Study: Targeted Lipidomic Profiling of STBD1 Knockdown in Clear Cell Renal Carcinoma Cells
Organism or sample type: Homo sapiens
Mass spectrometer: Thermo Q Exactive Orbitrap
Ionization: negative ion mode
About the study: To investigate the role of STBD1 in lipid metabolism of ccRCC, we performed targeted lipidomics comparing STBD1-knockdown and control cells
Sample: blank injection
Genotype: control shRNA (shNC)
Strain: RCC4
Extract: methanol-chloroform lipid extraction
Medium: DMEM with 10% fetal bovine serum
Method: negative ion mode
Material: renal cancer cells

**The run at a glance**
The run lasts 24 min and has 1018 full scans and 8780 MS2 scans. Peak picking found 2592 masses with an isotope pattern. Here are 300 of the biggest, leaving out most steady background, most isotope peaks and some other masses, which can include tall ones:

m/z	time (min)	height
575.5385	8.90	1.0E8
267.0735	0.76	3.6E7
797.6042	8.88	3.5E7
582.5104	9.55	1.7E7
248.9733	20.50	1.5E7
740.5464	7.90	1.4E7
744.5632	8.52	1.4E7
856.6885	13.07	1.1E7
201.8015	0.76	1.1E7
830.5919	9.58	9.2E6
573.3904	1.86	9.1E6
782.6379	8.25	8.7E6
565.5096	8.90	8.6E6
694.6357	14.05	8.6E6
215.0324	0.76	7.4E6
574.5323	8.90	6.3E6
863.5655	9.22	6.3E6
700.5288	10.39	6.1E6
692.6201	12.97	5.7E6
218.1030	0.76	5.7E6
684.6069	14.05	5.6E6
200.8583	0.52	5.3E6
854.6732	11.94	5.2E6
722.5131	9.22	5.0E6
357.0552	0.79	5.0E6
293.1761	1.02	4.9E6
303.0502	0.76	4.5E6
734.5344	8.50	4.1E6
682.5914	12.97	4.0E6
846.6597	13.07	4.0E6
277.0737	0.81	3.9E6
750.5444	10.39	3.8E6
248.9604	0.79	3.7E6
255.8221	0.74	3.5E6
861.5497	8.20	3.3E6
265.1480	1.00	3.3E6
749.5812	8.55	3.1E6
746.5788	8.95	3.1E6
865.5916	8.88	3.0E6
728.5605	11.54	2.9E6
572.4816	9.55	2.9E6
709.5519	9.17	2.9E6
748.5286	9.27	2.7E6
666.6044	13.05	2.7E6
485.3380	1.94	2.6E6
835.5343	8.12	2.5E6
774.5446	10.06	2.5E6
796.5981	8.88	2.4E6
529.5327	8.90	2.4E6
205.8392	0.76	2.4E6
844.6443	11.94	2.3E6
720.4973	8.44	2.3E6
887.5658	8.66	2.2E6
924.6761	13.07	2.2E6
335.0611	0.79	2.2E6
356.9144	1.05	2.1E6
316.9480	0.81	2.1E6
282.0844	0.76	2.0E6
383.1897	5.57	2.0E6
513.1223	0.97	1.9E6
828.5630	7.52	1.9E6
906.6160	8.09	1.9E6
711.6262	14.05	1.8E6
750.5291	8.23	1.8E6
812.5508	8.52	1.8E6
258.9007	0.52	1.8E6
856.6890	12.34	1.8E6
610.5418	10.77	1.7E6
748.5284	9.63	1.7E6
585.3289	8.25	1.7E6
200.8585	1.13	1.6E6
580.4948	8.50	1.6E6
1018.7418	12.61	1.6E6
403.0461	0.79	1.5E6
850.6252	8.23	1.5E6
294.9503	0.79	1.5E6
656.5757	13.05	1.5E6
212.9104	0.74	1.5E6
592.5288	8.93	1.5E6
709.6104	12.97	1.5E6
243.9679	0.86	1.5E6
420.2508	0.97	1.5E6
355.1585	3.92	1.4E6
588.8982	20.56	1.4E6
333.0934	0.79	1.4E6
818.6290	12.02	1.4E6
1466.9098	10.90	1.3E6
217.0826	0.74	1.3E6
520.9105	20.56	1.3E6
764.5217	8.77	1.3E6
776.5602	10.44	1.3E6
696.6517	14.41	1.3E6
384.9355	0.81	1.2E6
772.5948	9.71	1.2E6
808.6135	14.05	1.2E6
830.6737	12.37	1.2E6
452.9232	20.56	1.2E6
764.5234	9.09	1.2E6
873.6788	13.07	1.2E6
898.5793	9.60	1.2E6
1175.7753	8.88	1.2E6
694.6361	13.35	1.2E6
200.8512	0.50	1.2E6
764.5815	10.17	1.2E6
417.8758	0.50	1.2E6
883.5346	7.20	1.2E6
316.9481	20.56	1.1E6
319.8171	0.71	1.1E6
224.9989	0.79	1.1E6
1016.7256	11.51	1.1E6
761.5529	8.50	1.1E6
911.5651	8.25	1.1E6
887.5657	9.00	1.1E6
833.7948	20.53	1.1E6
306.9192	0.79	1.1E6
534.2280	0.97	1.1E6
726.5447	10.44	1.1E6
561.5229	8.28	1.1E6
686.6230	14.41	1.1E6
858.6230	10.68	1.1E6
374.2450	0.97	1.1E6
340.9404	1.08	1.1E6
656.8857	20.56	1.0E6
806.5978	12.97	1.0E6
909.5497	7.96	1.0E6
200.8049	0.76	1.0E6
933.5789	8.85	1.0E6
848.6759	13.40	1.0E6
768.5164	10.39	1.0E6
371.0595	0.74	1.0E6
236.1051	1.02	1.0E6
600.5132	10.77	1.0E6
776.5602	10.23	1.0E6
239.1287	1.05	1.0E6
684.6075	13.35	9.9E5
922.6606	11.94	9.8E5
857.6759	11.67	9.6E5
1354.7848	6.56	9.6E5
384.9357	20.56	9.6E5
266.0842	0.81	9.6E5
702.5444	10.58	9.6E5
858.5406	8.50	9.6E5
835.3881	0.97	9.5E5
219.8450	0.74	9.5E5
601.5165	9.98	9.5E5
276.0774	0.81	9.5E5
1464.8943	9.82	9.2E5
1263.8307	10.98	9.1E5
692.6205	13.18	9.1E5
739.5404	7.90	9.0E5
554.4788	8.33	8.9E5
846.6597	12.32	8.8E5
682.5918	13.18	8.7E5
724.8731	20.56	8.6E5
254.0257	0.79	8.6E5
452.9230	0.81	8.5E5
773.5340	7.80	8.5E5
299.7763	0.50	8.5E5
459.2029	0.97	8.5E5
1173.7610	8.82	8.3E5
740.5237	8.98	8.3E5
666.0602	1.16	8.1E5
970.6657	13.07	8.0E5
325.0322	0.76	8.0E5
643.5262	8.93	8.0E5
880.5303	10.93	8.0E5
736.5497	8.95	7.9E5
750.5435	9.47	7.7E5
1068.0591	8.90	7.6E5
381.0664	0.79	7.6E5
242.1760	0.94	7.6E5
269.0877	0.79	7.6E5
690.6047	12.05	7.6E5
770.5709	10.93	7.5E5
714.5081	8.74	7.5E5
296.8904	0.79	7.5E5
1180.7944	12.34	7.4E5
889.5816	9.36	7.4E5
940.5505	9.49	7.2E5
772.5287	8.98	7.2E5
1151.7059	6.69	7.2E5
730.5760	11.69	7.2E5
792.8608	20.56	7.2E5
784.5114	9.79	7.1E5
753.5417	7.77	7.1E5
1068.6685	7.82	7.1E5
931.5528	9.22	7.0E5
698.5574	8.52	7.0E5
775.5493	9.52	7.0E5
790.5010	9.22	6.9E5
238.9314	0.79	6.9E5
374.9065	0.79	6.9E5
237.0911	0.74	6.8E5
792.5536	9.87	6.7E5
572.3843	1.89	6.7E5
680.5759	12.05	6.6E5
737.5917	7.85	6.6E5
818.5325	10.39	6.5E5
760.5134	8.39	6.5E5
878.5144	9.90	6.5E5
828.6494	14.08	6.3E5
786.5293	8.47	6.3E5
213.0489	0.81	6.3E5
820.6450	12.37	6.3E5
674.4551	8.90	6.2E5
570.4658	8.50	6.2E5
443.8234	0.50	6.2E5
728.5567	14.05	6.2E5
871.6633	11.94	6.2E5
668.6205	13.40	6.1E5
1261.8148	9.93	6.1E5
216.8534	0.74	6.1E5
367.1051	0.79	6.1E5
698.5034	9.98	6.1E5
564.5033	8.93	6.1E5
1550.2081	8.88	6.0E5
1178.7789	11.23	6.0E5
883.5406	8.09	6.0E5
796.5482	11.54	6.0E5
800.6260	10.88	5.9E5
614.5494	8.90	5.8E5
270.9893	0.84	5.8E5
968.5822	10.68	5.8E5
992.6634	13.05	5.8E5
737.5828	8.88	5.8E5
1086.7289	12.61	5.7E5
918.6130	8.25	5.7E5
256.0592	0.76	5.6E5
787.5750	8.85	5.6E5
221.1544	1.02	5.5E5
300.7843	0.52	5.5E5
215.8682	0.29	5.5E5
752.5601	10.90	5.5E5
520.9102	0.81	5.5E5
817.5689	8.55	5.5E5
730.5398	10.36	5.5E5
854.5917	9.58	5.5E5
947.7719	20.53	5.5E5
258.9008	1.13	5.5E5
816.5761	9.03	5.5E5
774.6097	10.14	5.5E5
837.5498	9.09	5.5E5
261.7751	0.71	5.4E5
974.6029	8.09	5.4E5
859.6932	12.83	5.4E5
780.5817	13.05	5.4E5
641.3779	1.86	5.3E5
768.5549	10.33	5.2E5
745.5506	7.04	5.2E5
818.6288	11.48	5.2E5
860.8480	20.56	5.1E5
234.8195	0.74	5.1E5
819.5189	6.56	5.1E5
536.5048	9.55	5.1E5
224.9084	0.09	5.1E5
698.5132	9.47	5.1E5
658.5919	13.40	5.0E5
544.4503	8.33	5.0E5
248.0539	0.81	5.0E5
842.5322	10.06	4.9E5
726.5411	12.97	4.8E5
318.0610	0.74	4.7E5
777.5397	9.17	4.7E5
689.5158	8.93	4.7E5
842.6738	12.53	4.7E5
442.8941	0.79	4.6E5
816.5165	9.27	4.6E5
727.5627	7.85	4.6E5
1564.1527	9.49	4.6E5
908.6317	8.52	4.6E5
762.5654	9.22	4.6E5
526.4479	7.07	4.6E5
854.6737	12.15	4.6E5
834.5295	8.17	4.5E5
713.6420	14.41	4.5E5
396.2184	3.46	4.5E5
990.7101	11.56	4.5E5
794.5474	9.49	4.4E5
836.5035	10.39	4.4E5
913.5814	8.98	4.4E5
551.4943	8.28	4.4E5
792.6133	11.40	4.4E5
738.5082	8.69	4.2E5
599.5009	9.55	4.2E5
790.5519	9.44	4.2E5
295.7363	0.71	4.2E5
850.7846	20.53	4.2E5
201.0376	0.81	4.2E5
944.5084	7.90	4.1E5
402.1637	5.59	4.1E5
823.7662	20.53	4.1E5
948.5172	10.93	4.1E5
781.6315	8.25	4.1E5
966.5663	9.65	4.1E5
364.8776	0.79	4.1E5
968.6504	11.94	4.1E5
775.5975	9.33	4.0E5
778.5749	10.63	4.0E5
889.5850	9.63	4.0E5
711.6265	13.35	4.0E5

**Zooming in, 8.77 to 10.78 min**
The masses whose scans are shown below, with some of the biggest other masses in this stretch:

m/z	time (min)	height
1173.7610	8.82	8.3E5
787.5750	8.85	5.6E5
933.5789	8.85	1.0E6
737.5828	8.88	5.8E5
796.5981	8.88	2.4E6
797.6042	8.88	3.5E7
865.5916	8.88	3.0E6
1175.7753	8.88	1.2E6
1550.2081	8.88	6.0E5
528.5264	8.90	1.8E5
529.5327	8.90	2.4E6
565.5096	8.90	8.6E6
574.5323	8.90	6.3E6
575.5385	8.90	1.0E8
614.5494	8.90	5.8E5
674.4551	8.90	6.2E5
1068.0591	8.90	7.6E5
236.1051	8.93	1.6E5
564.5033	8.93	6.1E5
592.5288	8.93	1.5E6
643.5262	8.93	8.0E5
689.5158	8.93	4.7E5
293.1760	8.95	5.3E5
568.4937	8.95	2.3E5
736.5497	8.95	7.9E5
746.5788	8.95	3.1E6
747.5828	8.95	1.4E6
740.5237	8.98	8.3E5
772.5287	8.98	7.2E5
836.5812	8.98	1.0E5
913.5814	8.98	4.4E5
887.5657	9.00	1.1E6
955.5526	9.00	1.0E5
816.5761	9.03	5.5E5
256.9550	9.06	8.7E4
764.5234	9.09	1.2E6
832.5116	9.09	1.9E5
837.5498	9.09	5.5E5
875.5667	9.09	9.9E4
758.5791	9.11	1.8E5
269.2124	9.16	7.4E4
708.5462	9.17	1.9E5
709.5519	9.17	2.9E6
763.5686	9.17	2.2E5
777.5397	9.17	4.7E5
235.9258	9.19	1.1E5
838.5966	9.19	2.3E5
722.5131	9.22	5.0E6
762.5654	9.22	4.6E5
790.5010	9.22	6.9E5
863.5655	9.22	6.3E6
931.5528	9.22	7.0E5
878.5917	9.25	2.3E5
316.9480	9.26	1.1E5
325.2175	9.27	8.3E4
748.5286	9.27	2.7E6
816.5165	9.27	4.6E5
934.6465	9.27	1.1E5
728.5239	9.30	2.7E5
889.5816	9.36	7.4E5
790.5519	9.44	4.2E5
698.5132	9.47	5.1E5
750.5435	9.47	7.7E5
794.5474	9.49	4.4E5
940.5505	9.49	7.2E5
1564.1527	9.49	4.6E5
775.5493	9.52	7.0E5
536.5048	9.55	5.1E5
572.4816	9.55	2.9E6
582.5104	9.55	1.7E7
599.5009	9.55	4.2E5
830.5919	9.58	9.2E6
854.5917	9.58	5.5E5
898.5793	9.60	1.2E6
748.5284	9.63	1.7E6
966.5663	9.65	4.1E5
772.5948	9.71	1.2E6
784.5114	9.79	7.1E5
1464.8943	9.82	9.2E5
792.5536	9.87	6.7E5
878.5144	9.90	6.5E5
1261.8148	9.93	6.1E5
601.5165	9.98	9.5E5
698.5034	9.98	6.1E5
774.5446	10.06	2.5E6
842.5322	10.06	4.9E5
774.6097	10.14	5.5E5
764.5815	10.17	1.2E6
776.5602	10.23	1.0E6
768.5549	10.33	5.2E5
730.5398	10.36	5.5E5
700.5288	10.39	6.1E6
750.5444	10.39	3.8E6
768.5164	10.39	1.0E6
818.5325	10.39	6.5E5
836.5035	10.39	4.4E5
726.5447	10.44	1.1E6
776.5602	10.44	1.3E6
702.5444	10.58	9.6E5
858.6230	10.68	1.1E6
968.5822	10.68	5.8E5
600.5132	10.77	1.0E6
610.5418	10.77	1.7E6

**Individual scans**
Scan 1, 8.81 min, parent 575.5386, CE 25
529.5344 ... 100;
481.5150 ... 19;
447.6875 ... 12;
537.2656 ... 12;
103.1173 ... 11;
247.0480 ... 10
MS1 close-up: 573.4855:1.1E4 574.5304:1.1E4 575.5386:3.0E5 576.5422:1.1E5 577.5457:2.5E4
Reads as inorganic or metal-containing ion. Confidence 0.65.

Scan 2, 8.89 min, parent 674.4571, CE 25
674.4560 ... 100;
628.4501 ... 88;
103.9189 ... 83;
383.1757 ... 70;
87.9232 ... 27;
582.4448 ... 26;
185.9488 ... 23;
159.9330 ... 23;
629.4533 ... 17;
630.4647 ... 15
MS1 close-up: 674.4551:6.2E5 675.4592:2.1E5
Mass differences fit CH2O2 to 628.4501.

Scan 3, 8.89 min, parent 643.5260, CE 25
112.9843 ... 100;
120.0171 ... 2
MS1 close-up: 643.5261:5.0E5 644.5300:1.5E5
Reads as inorganic or metal-containing ion. Confidence 0.65.

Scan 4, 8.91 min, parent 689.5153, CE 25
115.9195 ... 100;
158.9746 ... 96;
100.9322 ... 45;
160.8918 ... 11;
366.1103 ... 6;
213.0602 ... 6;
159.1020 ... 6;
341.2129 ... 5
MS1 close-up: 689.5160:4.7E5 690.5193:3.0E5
Reads as inorganic or metal-containing ion. Confidence 0.80.

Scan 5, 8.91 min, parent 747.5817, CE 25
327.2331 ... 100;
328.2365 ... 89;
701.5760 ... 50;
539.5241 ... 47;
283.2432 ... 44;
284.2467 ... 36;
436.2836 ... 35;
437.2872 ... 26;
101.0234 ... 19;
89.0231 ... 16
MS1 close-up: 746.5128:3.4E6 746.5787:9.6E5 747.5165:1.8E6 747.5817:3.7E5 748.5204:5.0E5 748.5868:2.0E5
Ion formula C41H80NO10-; adduct and structure open. What was isolated is the M+1 isotope of that ion. The spectrum may be mixed.

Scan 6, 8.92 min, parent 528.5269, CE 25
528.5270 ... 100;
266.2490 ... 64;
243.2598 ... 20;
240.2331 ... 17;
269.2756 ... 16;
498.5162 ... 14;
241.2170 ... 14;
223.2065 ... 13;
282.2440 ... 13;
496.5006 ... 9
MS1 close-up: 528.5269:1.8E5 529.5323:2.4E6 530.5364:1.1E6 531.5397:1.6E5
Mass differences fit CH2O to 498.5162, CH4O to 496.5006.

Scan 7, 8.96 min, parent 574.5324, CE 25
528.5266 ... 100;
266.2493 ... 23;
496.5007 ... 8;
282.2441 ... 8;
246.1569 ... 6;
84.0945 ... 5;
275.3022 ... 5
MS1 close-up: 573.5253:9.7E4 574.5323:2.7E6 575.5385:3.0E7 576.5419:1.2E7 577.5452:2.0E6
Mass differences fit CH2O2 to 528.5266.

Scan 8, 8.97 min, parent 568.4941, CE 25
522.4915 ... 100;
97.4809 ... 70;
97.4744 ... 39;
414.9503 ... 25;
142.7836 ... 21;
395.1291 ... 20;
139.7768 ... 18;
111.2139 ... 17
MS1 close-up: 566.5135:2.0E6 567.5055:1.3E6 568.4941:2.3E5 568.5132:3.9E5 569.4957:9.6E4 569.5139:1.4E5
Ion formula C34H66NO5-; adduct and structure open. Some main peaks are unassigned, so the spectrum may be mixed. The spectrum may be mixed.

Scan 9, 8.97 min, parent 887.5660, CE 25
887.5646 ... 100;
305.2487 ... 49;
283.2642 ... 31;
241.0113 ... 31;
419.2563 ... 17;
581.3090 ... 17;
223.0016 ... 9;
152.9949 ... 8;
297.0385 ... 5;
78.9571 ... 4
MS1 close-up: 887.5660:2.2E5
Lipid: PI 18:0_20:3 (C47H85O13P, [M-H]-).
Peak assignments: m/z 887.5646 precursor; m/z 581.3090 C27H50O11P-; m/z 419.2563 C21H40O6P-; m/z 305.2487 C20H33O2-; m/z 297.0385 C9H14O9P-; m/z 283.2642 C18H35O2-; m/z 241.0113 C6H10O8P-; m/z 223.0016 C6H8O7P-; m/z 152.9949 C3H6O5P-

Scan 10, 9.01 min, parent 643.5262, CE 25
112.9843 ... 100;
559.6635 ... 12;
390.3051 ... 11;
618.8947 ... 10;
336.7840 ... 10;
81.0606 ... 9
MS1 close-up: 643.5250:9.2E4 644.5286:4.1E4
Reads as inorganic or metal-containing ion. Confidence 0.65.

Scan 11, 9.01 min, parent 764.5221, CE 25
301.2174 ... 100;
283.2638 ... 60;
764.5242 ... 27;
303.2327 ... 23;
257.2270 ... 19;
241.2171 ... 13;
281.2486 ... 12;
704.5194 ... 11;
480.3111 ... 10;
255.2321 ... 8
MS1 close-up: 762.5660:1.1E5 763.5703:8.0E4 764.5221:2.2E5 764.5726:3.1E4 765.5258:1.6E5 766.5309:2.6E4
Level 3: PE 18:0_20:5 | C43H76NO8P | [M-H]-.
Peak assignments: m/z 764.5242 precursor; m/z 303.2327 C20H31O2-; m/z 301.2174 C20H29O2-; m/z 283.2638 C18H35O2-; m/z 281.2486 C18H33O2-; m/z 257.2270 C19H29-; m/z 255.2321 C16H31O2-; m/z 241.2171 C15H29O2-

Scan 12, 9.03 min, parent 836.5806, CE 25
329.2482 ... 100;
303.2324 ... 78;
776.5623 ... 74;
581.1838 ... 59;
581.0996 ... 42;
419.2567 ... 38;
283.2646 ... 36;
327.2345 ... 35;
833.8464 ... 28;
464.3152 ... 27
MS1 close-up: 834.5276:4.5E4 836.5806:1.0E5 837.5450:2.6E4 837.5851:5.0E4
Ion C47H83NO9P-, likely [M+HCOO]- of C46H82NO7P; structure open. Confidence 0.89. Class: Glycerophospholipids.
Peak assignments: m/z 464.3152 C23H47NO6P-; m/z 419.2567 C21H40O6P-; m/z 329.2482 C22H33O2-; m/z 303.2324 C20H31O2-; m/z 283.2646 C18H35O2-

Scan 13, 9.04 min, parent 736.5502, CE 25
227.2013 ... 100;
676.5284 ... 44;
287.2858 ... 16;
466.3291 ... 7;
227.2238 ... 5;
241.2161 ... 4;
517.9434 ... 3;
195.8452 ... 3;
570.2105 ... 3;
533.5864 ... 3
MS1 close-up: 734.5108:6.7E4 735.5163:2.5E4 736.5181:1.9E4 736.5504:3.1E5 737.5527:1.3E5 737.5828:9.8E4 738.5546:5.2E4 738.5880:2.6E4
A weak lead: PC O-30:0, C38H78NO7P, [M+HCOO]-. Confidence 0.69.
Peak assignments: m/z 676.5284 C37H75NO7P- (loss of C2H4O2); m/z 466.3291 C23H49NO6P-; m/z 227.2013 C14H27O2-

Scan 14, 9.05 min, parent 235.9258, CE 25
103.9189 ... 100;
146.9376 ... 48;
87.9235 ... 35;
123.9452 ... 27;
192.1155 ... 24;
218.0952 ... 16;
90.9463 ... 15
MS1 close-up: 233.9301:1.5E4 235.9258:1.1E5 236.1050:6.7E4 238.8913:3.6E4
Reads as inorganic or metal-containing ion. Confidence 0.80.

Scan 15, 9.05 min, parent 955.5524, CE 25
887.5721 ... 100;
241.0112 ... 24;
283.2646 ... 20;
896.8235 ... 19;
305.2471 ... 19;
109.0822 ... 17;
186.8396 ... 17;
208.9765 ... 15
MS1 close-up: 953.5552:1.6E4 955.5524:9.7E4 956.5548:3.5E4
Comes out with scan 9, and the two masses fit one molecule, C47H85O13P, as [M-H]- there and [M-H+HCOONa]- here. That would make the ion C48H85NaO15P-.

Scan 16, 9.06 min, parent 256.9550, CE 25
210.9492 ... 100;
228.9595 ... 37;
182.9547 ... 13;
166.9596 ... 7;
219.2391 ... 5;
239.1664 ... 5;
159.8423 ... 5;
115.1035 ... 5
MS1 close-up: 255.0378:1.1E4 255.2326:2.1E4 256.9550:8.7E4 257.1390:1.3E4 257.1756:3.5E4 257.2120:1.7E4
Reads as inorganic or metal-containing ion. Confidence 0.80.

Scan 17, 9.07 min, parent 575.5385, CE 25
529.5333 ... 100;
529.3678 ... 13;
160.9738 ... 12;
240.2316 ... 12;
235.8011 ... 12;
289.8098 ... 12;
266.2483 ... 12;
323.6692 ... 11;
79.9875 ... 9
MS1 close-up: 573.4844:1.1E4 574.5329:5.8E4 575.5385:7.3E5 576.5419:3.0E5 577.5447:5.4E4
Reads as inorganic or metal-containing ion. Confidence 0.65.

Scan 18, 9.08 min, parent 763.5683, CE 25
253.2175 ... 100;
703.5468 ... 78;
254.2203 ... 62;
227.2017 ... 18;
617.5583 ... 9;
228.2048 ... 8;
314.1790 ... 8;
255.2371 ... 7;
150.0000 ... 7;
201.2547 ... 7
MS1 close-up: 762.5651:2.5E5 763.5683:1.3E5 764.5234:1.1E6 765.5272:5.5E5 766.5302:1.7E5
Ion formula C41H81NO9P-; adduct and structure open. What was isolated is the M+1 isotope of that ion.

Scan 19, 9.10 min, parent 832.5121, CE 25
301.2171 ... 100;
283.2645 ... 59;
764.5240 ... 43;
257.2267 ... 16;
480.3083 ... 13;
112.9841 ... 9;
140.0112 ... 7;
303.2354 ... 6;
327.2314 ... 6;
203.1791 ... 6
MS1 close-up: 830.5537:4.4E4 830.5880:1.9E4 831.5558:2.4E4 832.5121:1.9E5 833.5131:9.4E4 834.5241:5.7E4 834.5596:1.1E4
Comes out with scan 11, and the two masses fit one molecule, C43H76NO8P, as [M-H]- there and [M-H+HCOONa]- here. Probably PE 38:5, C43H76NO8P, as [M-H+HCOONa]-. This ion alone may not settle the call. Confidence 0.79.
Peak assignments: m/z 764.5240 C43H75NO8P- (loss of CHNaO2); m/z 327.2314 C15H36O5P-; m/z 301.2171 C20H29O2-; m/z 283.2645 C18H35O2-; m/z 257.2267 C19H29-

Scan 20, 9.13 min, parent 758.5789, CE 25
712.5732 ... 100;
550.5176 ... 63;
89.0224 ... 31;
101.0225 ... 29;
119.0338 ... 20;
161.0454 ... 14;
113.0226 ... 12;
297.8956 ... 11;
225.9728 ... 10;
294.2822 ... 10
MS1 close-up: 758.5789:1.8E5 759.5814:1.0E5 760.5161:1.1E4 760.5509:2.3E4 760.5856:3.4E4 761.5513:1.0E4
Ion formula C42H80NO10-; adduct and structure open.

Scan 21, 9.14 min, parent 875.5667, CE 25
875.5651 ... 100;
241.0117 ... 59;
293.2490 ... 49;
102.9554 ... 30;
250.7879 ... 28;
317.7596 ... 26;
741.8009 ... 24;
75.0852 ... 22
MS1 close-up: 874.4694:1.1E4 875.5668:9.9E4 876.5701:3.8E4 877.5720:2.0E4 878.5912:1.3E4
Ion formula C46H84O13P-; adduct and structure open. This scan alone may not settle the call.

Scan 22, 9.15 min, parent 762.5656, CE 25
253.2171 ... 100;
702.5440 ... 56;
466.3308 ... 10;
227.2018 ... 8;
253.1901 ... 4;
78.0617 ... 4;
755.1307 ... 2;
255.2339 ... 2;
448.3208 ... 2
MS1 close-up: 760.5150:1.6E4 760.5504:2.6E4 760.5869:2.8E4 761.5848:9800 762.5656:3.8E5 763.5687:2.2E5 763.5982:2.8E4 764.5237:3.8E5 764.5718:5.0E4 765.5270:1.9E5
A weak lead: PC O-32:1, C40H80NO7P, [M+HCOO]-. Confidence 0.67.
Peak assignments: m/z 702.5440 C39H77NO7P- (loss of C2H4O2); m/z 466.3308 C23H49NO6P-; m/z 253.2171 C16H29O2-; m/z 227.2018 C14H27O2-

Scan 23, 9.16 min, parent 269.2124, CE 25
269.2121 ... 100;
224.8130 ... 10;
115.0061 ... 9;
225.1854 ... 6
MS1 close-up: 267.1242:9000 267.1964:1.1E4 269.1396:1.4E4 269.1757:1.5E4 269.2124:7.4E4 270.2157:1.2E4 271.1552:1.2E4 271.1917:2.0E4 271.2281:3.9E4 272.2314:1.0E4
Ion formula probably C16H29O3-.

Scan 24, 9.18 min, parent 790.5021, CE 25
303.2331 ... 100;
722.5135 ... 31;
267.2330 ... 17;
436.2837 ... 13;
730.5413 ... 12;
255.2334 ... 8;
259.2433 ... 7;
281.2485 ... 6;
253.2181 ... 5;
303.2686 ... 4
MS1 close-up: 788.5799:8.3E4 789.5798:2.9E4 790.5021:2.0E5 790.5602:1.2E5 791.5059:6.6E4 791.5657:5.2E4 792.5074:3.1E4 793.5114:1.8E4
A weak lead: PE O-36:5, C41H74NO7P, [M-H+HCOONa]-. This ion alone may not settle the call. Confidence 0.69.
Peak assignments: m/z 722.5135 C41H73NO7P- (loss of CHNaO2); m/z 303.2686 C21H35O-; m/z 303.2331 C20H31O2-; m/z 281.2485 C18H33O2-; m/z 267.2330 C17H31O2-; m/z 259.2433 C19H31-; m/z 255.2334 C16H31O2-; m/z 253.2181 C16H29O2-

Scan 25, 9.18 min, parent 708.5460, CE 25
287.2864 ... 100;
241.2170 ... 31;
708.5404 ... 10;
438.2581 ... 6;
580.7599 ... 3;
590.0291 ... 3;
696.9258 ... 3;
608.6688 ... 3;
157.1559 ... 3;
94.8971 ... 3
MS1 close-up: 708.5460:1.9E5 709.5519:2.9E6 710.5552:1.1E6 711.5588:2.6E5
Unassigned.

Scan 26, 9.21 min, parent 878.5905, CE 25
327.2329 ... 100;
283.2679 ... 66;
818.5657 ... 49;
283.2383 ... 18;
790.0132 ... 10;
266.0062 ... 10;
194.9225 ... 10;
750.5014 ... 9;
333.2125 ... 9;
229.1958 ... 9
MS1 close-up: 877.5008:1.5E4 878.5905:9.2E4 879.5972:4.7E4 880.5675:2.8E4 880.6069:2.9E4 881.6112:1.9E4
Ion formula C49H85NO10P-; adduct and structure open. This scan alone may not settle the call.

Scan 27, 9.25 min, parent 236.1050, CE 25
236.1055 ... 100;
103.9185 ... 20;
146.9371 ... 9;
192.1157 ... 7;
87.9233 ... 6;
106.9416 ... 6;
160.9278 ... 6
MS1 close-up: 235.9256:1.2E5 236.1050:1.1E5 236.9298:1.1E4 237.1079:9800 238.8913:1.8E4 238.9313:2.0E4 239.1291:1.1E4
Reads as inorganic or metal-containing ion. Confidence 0.80. The spectrum may be mixed.

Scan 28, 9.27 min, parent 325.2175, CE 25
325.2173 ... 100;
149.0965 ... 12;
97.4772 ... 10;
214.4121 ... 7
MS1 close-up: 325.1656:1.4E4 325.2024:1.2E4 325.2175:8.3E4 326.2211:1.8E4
Ion formula C22H29O2-; adduct and structure open. This scan alone may not settle the call.

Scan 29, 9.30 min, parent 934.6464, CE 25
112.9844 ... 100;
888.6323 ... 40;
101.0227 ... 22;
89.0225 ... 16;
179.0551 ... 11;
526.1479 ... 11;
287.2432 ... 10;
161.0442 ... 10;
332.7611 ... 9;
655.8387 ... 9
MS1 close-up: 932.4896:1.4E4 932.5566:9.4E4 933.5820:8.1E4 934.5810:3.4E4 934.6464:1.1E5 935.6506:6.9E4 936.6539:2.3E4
Ion formula probably C49H92NO15-. Some main peaks are unassigned, so the spectrum may be mixed.

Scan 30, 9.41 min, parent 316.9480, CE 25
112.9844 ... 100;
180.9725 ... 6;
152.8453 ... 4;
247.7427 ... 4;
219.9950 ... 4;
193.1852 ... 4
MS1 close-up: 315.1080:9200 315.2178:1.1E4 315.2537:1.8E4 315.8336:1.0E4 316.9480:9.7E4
Reads as inorganic or metal-containing ion. Confidence 0.65.

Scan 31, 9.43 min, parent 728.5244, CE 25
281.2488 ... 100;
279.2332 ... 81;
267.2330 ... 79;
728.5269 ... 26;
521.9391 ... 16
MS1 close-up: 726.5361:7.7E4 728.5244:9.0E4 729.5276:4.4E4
Ion C40H75NO8P-, likely [M-H]- of C40H76NO8P; structure open. Confidence 1.00.
Peak assignments: m/z 728.5269 precursor; m/z 281.2488 C18H33O2-; m/z 279.2332 C18H31O2-; m/z 267.2330 C17H31O2-

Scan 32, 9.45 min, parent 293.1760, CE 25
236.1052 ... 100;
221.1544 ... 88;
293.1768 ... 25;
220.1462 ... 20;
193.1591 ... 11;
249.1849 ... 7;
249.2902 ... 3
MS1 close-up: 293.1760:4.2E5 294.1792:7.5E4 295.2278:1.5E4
Ion formula C17H25O4-; adduct and structure open. Confidence 1.00.
Peak assignments: m/z 293.1768 precursor; m/z 236.1052 C13H16O4-•; m/z 221.1544 C14H21O2- (loss of C3H4O2); m/z 220.1462 C14H20O2-•; m/z 193.1591 C13H21O- (loss of C4H4O3)

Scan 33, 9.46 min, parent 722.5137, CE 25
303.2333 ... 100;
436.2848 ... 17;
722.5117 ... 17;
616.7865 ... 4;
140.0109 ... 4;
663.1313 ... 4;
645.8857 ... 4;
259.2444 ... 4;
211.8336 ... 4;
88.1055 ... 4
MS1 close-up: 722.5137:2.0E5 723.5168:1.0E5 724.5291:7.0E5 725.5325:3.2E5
This mass peaks at the same time as that of scan 24, and together they fit one molecule, C41H74NO7P, as [M-H+HCOONa]- there and [M-H]- here. The ion is then C41H73NO7P-.
Peak assignments: m/z 722.5117 precursor; m/z 303.2333 C20H31O2-; m/z 140.0109 C2H7NO4P-

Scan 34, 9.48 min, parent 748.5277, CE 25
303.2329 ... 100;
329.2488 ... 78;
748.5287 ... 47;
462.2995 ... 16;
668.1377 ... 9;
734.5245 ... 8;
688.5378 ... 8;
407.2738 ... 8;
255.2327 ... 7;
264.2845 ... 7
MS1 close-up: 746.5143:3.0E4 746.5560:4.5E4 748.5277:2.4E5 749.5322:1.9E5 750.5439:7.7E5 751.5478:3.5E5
Ion C43H75NO7P-, likely [M-H]- of C43H76NO7P; structure open. Confidence 0.95.
Peak assignments: m/z 748.5287 precursor; m/z 462.2995 C23H45NO6P-; m/z 407.2738 C31H35-; m/z 329.2488 C22H33O2-; m/z 303.2329 C20H31O2-; m/z 255.2327 C16H31O2-

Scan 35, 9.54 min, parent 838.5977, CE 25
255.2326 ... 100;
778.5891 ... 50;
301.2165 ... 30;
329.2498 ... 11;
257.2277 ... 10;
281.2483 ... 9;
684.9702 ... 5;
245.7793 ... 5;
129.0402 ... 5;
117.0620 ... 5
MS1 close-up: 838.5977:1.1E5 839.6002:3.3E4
A weak lead: PC O-38:5, C46H84NO7P, [M+HCOO]-. This scan alone may not settle the call. Confidence 0.68.
Peak assignments: m/z 778.5891 C46H83O7P-•; m/z 301.2165 C20H29O2-; m/z 281.2483 C18H33O2-; m/z 257.2277 C19H29-; m/z 255.2326 C16H31O2-

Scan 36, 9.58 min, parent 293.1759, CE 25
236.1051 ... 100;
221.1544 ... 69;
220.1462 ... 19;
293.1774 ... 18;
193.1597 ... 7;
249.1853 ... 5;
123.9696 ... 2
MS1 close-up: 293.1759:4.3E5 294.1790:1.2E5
Ion formula C17H25O4-; adduct and structure open. Confidence 1.00.
Peak assignments: m/z 293.1774 precursor; m/z 249.1853 C16H25O2- (loss of CO2); m/z 236.1051 C13H16O4-•; m/z 221.1544 C14H21O2- (loss of C3H4O2); m/z 220.1462 C14H20O2-•; m/z 193.1597 C13H21O- (loss of C4H4O3)

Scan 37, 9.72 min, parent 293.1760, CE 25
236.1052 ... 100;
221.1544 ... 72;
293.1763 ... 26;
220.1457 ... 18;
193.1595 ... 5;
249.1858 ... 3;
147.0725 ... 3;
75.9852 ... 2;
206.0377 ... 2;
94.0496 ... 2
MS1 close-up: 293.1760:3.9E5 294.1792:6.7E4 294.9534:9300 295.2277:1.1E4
Ion formula C17H25O4-; adduct and structure open. Confidence 1.00.
Peak assignments: m/z 293.1763 precursor; m/z 236.1052 C13H16O4-•; m/z 221.1544 C14H21O2- (loss of C3H4O2); m/z 193.1595 C13H21O- (loss of C4H4O3)

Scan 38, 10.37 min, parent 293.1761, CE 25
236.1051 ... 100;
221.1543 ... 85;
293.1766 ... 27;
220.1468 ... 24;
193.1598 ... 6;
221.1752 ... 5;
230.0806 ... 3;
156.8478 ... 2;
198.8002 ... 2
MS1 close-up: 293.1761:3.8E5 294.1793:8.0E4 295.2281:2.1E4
Ion formula C17H25O4-; adduct and structure open. Confidence 1.00.
Peak assignments: m/z 293.1766 precursor; m/z 236.1051 C13H16O4-•; m/z 221.1543 C14H21O2- (loss of C3H4O2); m/z 220.1468 C14H20O2-•; m/z 193.1598 C13H21O- (loss of C4H4O3)

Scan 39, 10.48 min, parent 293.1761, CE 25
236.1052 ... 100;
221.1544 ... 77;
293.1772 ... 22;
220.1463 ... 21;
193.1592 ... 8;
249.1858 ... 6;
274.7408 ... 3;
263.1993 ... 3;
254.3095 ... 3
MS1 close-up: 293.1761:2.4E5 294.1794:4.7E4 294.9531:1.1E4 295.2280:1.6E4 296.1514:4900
Ion formula C17H25O4-; adduct and structure open. Confidence 1.00.
Peak assignments: m/z 293.1772 precursor; m/z 249.1858 C16H25O2- (loss of CO2); m/z 236.1052 C13H16O4-•; m/z 221.1544 C14H21O2- (loss of C3H4O2); m/z 220.1463 C14H20O2-•; m/z 193.1592 C13H21O- (loss of C4H4O3)

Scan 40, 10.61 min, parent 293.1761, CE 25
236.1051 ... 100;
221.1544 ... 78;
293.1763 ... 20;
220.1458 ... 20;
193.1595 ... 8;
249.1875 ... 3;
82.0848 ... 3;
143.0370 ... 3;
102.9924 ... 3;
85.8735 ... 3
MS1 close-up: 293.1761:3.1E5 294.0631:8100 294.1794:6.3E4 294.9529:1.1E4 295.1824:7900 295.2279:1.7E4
Ion C17H25O4-, likely [M-H]- of C17H26O4; structure open. Confidence 0.98.
Ranked candidates for C17H26O4 [M-H]-: CC(C)(C)C1=CC(O)(CCC(=O)O)C=C(C(C)(C)C)C1=O (0.36); CCOC(=O)C1=CC(O)(C(C)(C)C)C(=O)C(C(C)(C)C)=C1 (0.04); (3,5-ditert-butyl-4-hydroxyphenyl) 3-hydroxypropanoate, CC(C)(C)c1cc(OC(=O)CCO)cc(C(C)(C)C)c1O (0.04); other (0.56)
Peak assignments: m/z 293.1763 precursor; m/z 236.1051 C13H16O4-•; m/z 221.1544 C14H21O2- (loss of C3H4O2); m/z 193.1595 C13H21O- (loss of C4H4O3)

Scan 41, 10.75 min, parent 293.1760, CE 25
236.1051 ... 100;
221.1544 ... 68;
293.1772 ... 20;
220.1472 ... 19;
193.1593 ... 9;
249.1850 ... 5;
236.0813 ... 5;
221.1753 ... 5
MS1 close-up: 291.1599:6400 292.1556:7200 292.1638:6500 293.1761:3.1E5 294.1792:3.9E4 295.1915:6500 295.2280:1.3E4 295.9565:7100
Ion formula C17H25O4-; adduct and structure open. Confidence 1.00.
Peak assignments: m/z 293.1772 precursor; m/z 249.1850 C16H25O2- (loss of CO2); m/z 236.1051 C13H16O4-•; m/z 221.1544 C14H21O2- (loss of C3H4O2); m/z 220.1472 C14H20O2-•; m/z 193.1593 C13H21O- (loss of C4H4O3)

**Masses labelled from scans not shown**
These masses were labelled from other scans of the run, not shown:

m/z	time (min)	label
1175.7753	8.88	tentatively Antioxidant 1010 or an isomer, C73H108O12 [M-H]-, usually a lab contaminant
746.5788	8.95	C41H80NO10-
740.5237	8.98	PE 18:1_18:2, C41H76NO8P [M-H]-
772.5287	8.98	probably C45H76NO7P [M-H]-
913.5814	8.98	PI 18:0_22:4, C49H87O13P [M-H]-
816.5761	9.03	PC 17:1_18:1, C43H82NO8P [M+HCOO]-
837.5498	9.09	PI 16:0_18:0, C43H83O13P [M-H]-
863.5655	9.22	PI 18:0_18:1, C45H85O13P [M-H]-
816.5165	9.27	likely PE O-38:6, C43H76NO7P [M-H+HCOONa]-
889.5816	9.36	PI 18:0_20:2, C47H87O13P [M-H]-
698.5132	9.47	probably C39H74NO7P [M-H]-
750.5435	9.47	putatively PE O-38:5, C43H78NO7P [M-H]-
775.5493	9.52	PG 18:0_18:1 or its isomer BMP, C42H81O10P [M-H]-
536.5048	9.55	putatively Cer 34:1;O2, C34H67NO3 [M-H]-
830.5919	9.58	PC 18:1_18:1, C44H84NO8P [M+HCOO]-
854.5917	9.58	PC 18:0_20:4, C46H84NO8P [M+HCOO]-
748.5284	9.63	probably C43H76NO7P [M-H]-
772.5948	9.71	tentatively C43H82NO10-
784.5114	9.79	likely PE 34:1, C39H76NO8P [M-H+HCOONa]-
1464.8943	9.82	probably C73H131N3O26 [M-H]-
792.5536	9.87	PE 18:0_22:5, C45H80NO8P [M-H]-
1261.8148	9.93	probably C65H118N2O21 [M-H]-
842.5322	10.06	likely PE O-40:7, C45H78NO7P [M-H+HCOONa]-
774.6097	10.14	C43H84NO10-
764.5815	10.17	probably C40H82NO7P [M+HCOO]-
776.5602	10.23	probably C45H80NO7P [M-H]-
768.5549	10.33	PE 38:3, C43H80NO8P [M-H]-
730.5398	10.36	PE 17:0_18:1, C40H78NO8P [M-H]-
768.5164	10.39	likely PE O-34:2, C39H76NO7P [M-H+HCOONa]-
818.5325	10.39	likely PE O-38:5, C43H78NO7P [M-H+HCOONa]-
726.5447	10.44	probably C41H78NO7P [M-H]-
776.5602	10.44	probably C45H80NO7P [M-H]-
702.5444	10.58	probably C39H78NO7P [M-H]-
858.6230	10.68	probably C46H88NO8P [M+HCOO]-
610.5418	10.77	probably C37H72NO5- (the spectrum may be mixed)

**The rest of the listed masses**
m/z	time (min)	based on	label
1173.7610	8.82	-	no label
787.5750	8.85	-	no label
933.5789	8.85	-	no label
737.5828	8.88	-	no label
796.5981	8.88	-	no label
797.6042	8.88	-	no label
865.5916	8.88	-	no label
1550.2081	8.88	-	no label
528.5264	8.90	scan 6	no label
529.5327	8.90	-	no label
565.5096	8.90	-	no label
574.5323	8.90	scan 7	no label
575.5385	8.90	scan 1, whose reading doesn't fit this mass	no label
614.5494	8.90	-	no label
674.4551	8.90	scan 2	no label
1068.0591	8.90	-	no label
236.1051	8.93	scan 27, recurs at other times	probably an inorganic or metal-containing ion (perhaps background, or a peak's tail)
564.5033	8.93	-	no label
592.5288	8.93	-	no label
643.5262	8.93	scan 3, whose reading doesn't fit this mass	no label
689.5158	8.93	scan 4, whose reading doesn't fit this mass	no label
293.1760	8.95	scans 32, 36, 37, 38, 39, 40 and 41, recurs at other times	probably C17H26O4 [M-H]- (perhaps background, or a peak's tail)
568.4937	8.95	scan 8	probably C34H66NO5- (the spectrum may be mixed)
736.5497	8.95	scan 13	tentatively PC O-30:0, C38H78NO7P [M+HCOO]-
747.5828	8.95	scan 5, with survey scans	probably an isotope peak of 746.5788
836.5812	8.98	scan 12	probably C46H82NO7P [M+HCOO]-
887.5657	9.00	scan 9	PI 18:0_20:3, C47H85O13P [M-H]-
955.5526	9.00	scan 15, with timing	probably [M-H+HCOONa]- of the molecule that gives 887.5657 (PI 18:0_20:3)
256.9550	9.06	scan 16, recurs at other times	probably an inorganic or metal-containing ion (perhaps background, or a peak's tail)
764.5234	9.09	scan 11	PE 18:0_20:5, C43H76NO8P [M-H]-
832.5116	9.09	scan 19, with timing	probably [M-H+HCOONa]- of the molecule that gives 764.5234 (PE 18:0_20:5)
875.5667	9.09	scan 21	probably C46H84O13P-
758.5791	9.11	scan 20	probably C42H80NO10-
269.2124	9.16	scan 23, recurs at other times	tentatively C16H29O3- (perhaps background, or a peak's tail)
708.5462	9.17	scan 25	no label
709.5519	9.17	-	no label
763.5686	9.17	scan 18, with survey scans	probably an isotope peak of 762.5654
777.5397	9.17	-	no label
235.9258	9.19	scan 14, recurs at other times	probably an inorganic or metal-containing ion (perhaps background, or a peak's tail)
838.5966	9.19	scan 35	tentatively PC O-38:5, C46H84NO7P [M+HCOO]-
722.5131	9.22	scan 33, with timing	probably [M-H]- of the molecule that gives 790.5010 (tentatively PE O-36:5)
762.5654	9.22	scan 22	tentatively PC O-32:1, C40H80NO7P [M+HCOO]-
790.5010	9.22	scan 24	tentatively PE O-36:5, C41H74NO7P [M-H+HCOONa]-
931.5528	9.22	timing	probably [M-H+HCOONa]- of the molecule that gives 863.5655 (PI 18:0_18:1)
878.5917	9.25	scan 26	probably C49H85NO10P-
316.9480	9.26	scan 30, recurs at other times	probably an inorganic or metal-containing ion (perhaps background, or a peak's tail)
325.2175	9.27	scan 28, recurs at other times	probably C22H29O2- (perhaps background, or a peak's tail)
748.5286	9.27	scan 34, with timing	probably [M-H]- of the molecule that gives 816.5165 (likely PE O-38:6)
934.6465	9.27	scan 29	tentatively C49H92NO15- (the spectrum may be mixed)
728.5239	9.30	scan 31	probably C40H76NO8P [M-H]-
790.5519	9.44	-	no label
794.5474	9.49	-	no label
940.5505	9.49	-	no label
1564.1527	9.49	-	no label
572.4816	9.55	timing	probably [M+Cl]- of the molecule that gives 536.5048 (putatively Cer 34:1;O2)
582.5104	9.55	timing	probably [M+HCOO]- of the molecule that gives 536.5048 (putatively Cer 34:1;O2)
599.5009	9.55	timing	probably [M+NO3]- of the molecule that gives 536.5048 (putatively Cer 34:1;O2)
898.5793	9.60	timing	probably [M+HCOO+HCOONa]- of the molecule that gives 830.5919 (PC 18:1_18:1)
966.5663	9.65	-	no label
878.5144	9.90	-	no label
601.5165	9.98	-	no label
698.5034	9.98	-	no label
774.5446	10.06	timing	probably [M-H]- of the molecule that gives 842.5322 (likely PE O-40:7)
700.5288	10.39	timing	probably [M-H]- of the molecule that gives 768.5164 (likely PE O-34:2)
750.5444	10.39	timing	probably [M-H]- of the molecule that gives 818.5325 (likely PE O-38:5)
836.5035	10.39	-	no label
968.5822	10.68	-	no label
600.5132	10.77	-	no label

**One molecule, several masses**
- At 9.00 min, 2 masses probably come from one molecule, PI 18:0_20:3 (C47H85O13P): 887.5657 [M-H]- and 955.5526 [M-H+HCOONa]-.
- At 9.09 min, 2 masses probably come from one molecule, PE 18:0_20:5 (C43H76NO8P): 764.5234 [M-H]- and 832.5116 [M-H+HCOONa]-.
- At 9.22 min, 2 masses probably come from one molecule, PI 18:0_18:1 (C45H85O13P): 863.5655 [M-H]- and 931.5528 [M-H+HCOONa]-.
- At 9.22 min, 2 masses probably come from one molecule, tentatively PE O-36:5 (C41H74NO7P): 790.5010 [M-H+HCOONa]- and 722.5131 [M-H]-.
- At 9.27 min, 2 masses probably come from one molecule, likely PE O-38:6 (C43H76NO7P): 816.5165 [M-H+HCOONa]- and 748.5286 [M-H]-.
- At 9.55 min, 4 masses probably come from one molecule, putatively Cer 34:1;O2 (C34H67NO3): 536.5048 [M-H]-, 582.5104 [M+HCOO]-, 572.4816 [M+Cl]- and 599.5009 [M+NO3]-.
- At 9.58 min, 2 masses probably come from one molecule, PC 18:1_18:1 (C44H84NO8P): 830.5919 [M+HCOO]- and 898.5793 [M+HCOO+HCOONa]-.
- At 10.06 min, 2 masses probably come from one molecule, likely PE O-40:7 (C45H78NO7P): 842.5322 [M-H+HCOONa]- and 774.5446 [M-H]-.
- At 10.39 min, 2 masses probably come from one molecule, likely PE O-34:2 (C39H76NO7P): 768.5164 [M-H+HCOONa]- and 700.5288 [M-H]-.
- At 10.39 min, 2 masses probably come from one molecule, likely PE O-38:5 (C43H78NO7P): 818.5325 [M-H+HCOONa]- and 750.5444 [M-H]-.